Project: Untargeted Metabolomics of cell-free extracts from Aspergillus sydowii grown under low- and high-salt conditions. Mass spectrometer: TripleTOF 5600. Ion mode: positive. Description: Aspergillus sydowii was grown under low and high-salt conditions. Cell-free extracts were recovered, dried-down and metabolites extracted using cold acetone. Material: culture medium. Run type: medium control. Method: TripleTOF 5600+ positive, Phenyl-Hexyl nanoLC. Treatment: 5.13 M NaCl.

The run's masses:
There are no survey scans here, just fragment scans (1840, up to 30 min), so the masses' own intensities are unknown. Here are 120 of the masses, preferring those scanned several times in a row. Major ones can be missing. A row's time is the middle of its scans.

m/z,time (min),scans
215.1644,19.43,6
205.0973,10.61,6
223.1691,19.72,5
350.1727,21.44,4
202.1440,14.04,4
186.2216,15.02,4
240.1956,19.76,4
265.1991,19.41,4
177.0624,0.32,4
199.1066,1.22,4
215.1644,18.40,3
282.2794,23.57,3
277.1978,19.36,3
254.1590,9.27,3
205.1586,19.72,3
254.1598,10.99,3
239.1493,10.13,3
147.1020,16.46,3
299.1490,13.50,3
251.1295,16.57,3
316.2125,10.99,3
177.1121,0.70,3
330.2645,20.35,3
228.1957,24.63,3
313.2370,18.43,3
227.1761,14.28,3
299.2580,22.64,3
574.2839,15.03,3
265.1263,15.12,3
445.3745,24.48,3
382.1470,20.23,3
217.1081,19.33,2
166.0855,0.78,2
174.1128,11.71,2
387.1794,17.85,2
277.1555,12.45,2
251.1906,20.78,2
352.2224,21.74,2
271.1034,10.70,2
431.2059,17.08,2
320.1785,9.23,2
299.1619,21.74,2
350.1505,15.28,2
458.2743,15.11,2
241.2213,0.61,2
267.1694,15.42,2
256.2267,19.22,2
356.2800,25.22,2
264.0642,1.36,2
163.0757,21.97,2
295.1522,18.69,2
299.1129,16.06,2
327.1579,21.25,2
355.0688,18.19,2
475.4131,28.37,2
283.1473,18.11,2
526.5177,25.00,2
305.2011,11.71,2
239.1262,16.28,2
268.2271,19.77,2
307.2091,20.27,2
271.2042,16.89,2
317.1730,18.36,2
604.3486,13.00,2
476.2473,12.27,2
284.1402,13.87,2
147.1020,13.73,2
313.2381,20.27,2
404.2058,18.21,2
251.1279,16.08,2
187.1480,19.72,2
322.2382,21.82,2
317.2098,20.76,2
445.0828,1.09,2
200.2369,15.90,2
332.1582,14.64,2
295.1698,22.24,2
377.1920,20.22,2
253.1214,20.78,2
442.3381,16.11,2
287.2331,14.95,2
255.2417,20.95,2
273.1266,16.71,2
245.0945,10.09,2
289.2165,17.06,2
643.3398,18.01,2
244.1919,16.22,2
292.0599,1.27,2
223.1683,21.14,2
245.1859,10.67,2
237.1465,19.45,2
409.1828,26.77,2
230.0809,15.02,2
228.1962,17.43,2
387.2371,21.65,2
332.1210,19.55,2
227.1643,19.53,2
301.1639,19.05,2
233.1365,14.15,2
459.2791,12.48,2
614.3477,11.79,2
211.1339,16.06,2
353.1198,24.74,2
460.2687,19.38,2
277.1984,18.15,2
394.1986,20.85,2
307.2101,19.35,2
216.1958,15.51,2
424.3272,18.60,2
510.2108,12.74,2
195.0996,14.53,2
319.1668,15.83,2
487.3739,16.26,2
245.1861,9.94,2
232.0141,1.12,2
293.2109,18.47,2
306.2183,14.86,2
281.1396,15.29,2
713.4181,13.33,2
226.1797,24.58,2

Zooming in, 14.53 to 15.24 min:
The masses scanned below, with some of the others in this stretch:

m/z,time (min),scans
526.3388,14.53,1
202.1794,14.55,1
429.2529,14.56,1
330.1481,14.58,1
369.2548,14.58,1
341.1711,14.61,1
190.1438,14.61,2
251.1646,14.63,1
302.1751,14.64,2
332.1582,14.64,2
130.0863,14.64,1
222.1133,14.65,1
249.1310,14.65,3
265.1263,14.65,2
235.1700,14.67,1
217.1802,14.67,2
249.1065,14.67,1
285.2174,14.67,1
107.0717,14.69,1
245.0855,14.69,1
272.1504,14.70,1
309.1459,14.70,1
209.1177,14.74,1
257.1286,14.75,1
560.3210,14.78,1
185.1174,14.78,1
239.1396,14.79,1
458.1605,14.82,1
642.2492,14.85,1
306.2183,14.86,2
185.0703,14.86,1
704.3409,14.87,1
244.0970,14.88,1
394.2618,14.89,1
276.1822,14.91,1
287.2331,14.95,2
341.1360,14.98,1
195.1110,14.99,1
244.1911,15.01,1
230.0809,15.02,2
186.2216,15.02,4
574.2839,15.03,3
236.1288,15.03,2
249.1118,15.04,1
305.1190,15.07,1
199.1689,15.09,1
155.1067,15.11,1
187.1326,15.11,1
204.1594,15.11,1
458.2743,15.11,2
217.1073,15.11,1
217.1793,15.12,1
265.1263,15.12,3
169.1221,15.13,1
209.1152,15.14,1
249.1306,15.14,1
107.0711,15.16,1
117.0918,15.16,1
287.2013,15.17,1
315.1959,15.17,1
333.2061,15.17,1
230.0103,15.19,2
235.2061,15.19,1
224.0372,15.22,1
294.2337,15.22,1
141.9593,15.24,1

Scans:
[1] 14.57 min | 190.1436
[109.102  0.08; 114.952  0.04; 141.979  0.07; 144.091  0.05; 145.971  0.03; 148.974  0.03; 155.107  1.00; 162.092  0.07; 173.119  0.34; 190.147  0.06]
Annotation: Ion formula probably C9H20NO3+. This scan alone may not settle the call.
Peaks:
109.102 C8H13+
155.107 C9H15O2+ (H2O + NH3 lost)

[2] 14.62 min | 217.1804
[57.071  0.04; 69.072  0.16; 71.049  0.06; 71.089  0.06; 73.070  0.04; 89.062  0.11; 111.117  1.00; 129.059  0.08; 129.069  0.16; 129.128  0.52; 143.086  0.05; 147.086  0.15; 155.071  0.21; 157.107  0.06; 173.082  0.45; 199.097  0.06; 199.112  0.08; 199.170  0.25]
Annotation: Ion C12H25O3+, likely [M+H]+ of C12H24O3; structure open.
Structure candidates for C12H24O3 [M+H]+, most likely first:
CC(C)C(=O)OCC(C)(C)C(O)C(C)C, p=0.20
3-hydroxy-2,4,4-trimethylpentyl 2-methylpropanoate, CC(C)C(=O)OCC(C)C(O)C(C)(C)C, p=0.03
Propanoic acid, 2-methyl-, 2-ethyl-3-hydroxyhexyl ester, CCCC(O)C(CC)COC(=O)C(C)C, p=0.03
none of these, p=0.74
Peaks:
57.071 C4H9+
71.049 C4H7O+
111.117 C8H15+
129.128 C8H17O+ (C4H8O2 lost)
199.170 C12H23O2+ (H2O lost)

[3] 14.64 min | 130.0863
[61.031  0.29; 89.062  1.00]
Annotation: Ion formula probably C6H12NO2+. This scan alone may not settle the call. Some main peaks are unassigned, so the spectrum may be mixed.

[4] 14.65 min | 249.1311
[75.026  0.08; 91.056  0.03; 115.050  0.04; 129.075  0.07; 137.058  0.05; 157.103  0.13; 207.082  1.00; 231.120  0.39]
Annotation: Ion formula probably C15H21OS+.
Peaks:
75.026 C3H7S+
129.075 C7H13S+
157.103 C12H13+ (C3H8OS lost)
207.082 C12H15OS+ (C3H6 lost)
231.120 C15H19S+ (H2O lost)

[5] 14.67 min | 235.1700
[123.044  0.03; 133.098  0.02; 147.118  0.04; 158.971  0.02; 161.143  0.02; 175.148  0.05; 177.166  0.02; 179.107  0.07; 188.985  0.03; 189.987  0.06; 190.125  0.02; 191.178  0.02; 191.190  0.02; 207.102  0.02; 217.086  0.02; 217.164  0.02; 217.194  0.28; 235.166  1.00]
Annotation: Mass differences fit C4H8 to 179.107, C2H4O2 to 175.148. Low-mass fragments fit 147.118 C11H15+. Formula: undetermined. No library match.

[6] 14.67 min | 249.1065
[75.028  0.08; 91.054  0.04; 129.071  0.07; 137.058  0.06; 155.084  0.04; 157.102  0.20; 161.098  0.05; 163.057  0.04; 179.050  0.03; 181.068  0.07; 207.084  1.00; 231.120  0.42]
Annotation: Low-mass fragments fit 157.102 C12H13+, 129.071 C10H9+. Formula: undetermined. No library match.

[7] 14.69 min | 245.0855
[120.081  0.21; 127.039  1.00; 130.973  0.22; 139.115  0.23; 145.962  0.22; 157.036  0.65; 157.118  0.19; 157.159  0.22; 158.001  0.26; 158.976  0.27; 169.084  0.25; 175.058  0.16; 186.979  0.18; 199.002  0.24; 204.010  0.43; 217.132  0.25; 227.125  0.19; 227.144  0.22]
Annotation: Formula: undetermined. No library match.

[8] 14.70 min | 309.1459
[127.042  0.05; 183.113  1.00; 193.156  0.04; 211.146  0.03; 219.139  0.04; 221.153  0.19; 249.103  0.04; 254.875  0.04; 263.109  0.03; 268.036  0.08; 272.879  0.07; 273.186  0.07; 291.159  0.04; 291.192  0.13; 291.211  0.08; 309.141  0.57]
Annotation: Tentative formulas, best first: C15H21N2O5+, score 0.28. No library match.

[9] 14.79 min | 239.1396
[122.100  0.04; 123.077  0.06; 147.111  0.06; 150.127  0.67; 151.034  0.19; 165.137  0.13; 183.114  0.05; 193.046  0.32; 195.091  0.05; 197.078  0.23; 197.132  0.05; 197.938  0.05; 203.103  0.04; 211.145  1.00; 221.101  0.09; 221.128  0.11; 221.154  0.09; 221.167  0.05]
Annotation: Mass differences fit H2O to 221.128, CO to 211.145. Formula: undetermined. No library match.

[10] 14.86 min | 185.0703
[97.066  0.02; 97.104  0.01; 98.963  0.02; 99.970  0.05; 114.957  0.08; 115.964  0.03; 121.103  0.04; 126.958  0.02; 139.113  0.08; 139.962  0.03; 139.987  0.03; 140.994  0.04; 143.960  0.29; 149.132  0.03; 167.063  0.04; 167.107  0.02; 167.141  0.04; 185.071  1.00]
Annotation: Formula: undetermined. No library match.

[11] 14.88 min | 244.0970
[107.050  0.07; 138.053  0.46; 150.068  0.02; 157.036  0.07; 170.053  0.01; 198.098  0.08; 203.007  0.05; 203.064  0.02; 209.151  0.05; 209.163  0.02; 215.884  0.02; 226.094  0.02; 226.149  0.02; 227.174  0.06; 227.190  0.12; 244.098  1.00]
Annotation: Ion formula probably C14H14NO3+.

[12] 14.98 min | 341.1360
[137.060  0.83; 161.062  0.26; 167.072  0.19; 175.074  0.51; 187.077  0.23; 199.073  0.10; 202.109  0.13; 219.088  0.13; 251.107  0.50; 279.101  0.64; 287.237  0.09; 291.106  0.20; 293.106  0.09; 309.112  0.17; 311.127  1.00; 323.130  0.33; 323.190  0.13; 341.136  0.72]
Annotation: Ion formula probably C20H21O5+.
Peaks:
137.060 C8H9O2+
167.072 C9H11O3+
187.077 C12H11O2+
251.107 C17H15O2+ (C3H6O3 lost)
279.101 C18H15O3+ (C2H6O2 lost)
309.112 C19H17O4+ (CH4O lost)
311.127 C19H19O4+ (CH2O lost)
323.130 C20H19O4+ (H2O lost)
341.136 C20H21O5+ precursor

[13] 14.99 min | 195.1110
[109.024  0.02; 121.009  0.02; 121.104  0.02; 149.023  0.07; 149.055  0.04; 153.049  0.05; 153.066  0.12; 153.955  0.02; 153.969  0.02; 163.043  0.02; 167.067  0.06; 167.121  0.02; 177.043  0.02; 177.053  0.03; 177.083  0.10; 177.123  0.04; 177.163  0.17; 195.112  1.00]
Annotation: Mass differences fit C3H6 to 153.066. Formula: undetermined. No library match.

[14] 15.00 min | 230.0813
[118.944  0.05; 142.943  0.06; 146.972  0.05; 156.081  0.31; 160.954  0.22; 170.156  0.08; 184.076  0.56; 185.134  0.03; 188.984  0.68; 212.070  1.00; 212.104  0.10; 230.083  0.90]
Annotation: Mass differences fit H2O to 212.070, CH2O2 to 184.076, C2H2O3 to 156.081. Low-mass fragments fit 156.081 C11H10N+. Formula: undetermined. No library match.

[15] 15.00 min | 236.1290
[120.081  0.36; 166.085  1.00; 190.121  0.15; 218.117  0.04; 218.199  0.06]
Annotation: Ion formula probably C13H18NO3+. Class: Carboxylic acids and derivatives.
Structure candidates for C13H17NO3 [M+H]+, most likely first:
2-(2-methylpropanoylamino)-3-phenylpropanoic acid, CC(C)C(=O)NC(Cc1ccccc1)C(=O)O, p=0.29
Phe-C4:0, CCCC(=O)NC(Cc1ccccc1)C(=O)O, p=0.16
none of these, p=0.55
Peaks:
120.081 C8H10N+
166.085 C9H12NO2+ (C4H6O lost)
218.117 C13H16NO2+ (H2O lost)

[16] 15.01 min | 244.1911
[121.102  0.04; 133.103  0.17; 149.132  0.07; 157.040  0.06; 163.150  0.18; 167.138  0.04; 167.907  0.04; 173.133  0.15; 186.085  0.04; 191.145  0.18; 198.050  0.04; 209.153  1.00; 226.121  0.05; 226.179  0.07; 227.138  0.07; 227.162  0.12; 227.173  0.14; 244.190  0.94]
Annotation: Ion formula C13H26NO3+; adduct and structure open.
Peaks:
121.102 C9H13+
149.132 C11H17+
163.150 C12H19+
173.133 C13H17+
191.145 C13H19O+ (2 H2O + NH3 lost)
209.153 C13H21O2+ (H2O + NH3 lost)
226.179 C13H24NO2+ (H2O lost)
244.190 C13H26NO3+ precursor

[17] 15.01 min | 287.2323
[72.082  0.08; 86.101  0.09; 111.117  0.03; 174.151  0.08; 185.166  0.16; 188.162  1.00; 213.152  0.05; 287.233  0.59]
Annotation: Ion formula C15H31N2O3+; adduct and structure open. This scan alone may not settle the call.

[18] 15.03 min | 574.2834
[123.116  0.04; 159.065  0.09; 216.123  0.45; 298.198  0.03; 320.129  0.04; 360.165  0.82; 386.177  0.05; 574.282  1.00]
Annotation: Ion formula probably C27H44NO12+. This scan alone may not settle the call.
Peaks:
123.116 C9H15+
159.065 C7H11O4+
216.123 C10H18NO4+
360.165 C16H26NO8+
574.282 C27H44NO12+ precursor

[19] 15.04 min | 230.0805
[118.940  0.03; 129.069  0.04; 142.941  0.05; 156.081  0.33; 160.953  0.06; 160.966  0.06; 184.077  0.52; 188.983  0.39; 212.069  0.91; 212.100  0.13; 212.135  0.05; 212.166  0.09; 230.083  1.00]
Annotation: Mass differences fit H2O to 212.069, CH2O2 to 184.077, C2H2O3 to 156.081. Formula: undetermined. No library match.

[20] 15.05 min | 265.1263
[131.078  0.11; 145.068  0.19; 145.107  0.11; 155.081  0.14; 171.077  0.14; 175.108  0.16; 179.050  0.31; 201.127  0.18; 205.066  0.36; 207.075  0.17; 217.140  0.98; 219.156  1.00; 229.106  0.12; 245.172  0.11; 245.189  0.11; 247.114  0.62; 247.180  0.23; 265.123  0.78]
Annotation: Mass differences fit 2 H2O to 229.106. Low-mass fragments fit 145.107 C5H13N4O+. Formula: undetermined. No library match.

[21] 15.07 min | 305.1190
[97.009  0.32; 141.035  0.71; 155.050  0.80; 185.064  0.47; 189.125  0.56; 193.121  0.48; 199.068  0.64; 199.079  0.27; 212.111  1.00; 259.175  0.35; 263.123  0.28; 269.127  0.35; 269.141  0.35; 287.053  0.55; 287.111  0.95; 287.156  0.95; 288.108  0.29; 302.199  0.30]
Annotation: Mass differences fit HCl to 269.141. Formula: undetermined. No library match.

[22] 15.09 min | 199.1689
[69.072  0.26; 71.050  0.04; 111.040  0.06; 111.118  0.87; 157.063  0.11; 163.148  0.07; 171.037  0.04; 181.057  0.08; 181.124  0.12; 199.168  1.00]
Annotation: Ion formula C12H23O2+; adduct and structure open.
Peaks:
71.050 C4H7O+
111.118 C8H15+ (C4H8O2 lost)
163.148 C12H19+ (2 H2O lost)
199.168 C12H23O2+ precursor

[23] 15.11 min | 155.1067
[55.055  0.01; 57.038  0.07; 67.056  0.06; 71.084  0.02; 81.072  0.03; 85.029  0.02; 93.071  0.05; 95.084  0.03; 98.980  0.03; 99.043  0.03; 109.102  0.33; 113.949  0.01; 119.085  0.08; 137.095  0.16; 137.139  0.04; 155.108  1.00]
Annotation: Ion C9H15O2+, likely [M+H]+ of C9H14O2; structure open.
Peaks:
55.055 C4H7+
71.084 C5H11+ (C4H4O2 lost)
85.029 C4H5O2+ (C5H10 lost)
93.071 C7H9+ (C2H6O2 lost)
95.084 C7H11+ (C2H4O2 lost)
99.043 C5H7O2+ (C4H8 lost)
109.102 C8H13+ (CH2O2 lost)
119.085 C9H11+ (2 H2O lost)
137.095 C9H13O+ (H2O lost)
155.108 C9H15O2+ precursor

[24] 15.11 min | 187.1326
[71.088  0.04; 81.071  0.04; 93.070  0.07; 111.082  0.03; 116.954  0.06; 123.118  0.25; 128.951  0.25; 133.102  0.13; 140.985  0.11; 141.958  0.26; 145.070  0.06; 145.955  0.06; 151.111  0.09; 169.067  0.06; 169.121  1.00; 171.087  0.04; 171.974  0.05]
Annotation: Ion C10H19O3+, likely [M+H]+ of C10H18O3; structure open.
Structure candidates for C10H18O3 [M+H]+, most likely first:
10-oxocapric acid, O=CCCCCCCCCC(=O)O, p=0.26
9-oxo capric acid, CC(=O)CCCCCCCC(=O)O, p=0.09
4-Oxodecanoic acid, CCCCCCC(=O)CCC(=O)O, p=0.06
none of these, p=0.59
Peaks:
93.070 C7H9+
123.118 C9H15+ (CH2O2 + H2O lost)
133.102 C10H13+ (3 H2O lost)
151.111 C10H15O+ (2 H2O lost)
169.121 C10H17O2+ (H2O lost)

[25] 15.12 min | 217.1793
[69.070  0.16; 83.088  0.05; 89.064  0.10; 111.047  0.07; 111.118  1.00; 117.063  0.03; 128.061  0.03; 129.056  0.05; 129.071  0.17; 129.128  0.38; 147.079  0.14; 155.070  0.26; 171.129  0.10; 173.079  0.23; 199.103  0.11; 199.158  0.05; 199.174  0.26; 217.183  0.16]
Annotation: Ion C12H25O3+, likely [M+H]+ of C12H24O3; structure open.
Structure candidates for C12H24O3 [M+H]+, most likely first:
CC(C)C(=O)OCC(C)(C)C(O)C(C)C, p=0.20
3-hydroxy-2,4,4-trimethylpentyl 2-methylpropanoate, CC(C)C(=O)OCC(C)C(O)C(C)(C)C, p=0.03
Propanoic acid, 2-methyl-, 2-ethyl-3-hydroxyhexyl ester, CCCC(O)C(CC)COC(=O)C(C)C, p=0.03
none of these, p=0.74
Peaks:
69.070 C5H9+
111.118 C8H15+
129.128 C8H17O+ (C4H8O2 lost)

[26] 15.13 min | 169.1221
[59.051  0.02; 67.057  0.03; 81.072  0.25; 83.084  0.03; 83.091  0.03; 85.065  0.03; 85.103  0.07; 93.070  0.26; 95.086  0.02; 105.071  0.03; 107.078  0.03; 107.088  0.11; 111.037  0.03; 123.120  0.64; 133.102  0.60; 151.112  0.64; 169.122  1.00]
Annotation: Comes out with scan 24, and the two masses fit one molecule, C10H18O3, as [M+H]+ there and [M+H-H2O]+ here. So this ion is probably C10H17O2+.
Structure candidates for C10H16O2 [M+H]+, most likely first:
3,5-dimethyl-3a,4,5,6,7,7a-hexahydro-3H-1-benzofuran-2-one, CC1CCC2OC(=O)C(C)C2C1, p=0.12
jasmolactone, CC=CCCC1CCCC(=O)O1, p=0.11
UNII-X12NB2ST6R, CCC=CCCC1CCC(=O)O1, p=0.07
none of these, p=0.70
Peaks:
85.065 C5H9O+ (C5H8O lost)
93.070 C7H9+ (C3H8O2 lost)
105.071 C8H9+
133.102 C10H13+ (2 H2O lost)
151.112 C10H15O+ (H2O lost)
169.122 C10H17O2+ precursor

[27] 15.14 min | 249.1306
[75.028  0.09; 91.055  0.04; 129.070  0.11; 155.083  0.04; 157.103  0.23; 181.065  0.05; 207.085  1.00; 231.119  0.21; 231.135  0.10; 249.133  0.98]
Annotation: Ion formula probably C15H21OS+.
Peaks:
75.028 C3H7S+
91.055 C7H7+
129.070 C10H9+
157.103 C12H13+ (C3H8OS lost)
207.085 C12H15OS+ (C3H6 lost)
231.119 C15H19S+ (H2O lost)
249.133 C15H21OS+ precursor

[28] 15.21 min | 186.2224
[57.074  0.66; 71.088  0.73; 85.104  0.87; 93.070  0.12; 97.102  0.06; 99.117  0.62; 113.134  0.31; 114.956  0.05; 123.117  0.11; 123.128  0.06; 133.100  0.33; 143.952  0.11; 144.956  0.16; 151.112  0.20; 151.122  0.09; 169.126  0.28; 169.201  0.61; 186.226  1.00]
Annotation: Low-mass fragments fit 99.117 C7H15+. Formula: undetermined. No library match.

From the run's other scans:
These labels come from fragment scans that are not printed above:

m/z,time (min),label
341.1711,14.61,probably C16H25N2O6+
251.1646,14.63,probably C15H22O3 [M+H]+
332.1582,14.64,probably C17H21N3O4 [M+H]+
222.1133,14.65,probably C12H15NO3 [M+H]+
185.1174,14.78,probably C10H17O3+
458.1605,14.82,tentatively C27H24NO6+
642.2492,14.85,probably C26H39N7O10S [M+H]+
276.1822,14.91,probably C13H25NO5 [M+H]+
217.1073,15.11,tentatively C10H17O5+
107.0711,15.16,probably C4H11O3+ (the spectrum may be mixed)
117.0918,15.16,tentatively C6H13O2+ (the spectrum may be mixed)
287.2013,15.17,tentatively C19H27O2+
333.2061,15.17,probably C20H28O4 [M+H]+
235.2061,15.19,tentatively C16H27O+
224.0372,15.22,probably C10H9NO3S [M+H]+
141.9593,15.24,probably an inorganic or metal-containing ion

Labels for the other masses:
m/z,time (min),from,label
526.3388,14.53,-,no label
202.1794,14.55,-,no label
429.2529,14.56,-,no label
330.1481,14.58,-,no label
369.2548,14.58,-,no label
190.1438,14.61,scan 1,tentatively C9H20NO3+
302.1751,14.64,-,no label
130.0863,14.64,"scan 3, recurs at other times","tentatively C6H12NO2+ (the spectrum may be mixed) (perhaps background, or a peak's tail)"
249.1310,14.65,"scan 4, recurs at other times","tentatively C15H21OS+ (perhaps background, or a peak's tail)"
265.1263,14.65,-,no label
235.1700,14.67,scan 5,no label
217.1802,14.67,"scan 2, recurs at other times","probably C12H24O3 [M+H]+ (perhaps background, or a peak's tail)"
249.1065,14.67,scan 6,no label
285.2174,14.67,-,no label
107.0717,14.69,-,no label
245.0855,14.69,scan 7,no label
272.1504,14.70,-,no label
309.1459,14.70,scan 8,no label
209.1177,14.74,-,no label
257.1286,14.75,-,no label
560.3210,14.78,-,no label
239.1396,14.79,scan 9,no label
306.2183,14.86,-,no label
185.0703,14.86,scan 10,no label
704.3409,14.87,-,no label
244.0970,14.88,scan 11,tentatively C14H14NO3+
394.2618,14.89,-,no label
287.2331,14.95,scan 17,probably C15H31N2O3+
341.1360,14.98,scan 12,tentatively C20H21O5+
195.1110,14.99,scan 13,no label
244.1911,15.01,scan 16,C13H26NO3+
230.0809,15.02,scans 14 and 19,no label
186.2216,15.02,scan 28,no label
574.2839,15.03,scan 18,tentatively C27H44NO12+
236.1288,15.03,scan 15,tentatively C13H18NO3+
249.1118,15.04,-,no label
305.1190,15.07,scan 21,no label
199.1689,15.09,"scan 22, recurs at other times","C12H23O2+ (perhaps background, or a peak's tail)"
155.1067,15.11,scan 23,probably C9H14O2 [M+H]+
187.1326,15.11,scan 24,probably C10H18O3 [M+H]+
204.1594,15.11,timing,probably [M+NH4]+ of the molecule that gives 187.1326 (C10H18O3)
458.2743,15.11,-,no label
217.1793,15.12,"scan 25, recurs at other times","probably C12H24O3 [M+H]+ (perhaps background, or a peak's tail)"
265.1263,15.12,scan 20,no label
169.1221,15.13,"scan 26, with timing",probably [M+H-H2O]+ of the molecule that gives 187.1326 (C10H18O3)
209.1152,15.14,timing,probably [M+Na]+ of the molecule that gives 187.1326 (C10H18O3)
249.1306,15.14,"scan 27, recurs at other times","tentatively C15H21OS+ (perhaps background, or a peak's tail)"
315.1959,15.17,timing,probably [M+H-H2O]+ of the molecule that gives 333.2061 (C20H28O4)
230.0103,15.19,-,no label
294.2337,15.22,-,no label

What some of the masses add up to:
- At 15.11 min, 4 masses probably come from one molecule, C10H18O3: 187.1326 [M+H]+, 209.1152 [M+Na]+, 204.1594 [M+NH4]+ and 169.1221 [M+H-H2O]+.
- At 15.17 min, 2 masses probably come from one molecule, C20H28O4: 333.2061 [M+H]+ and 315.1959 [M+H-H2O]+.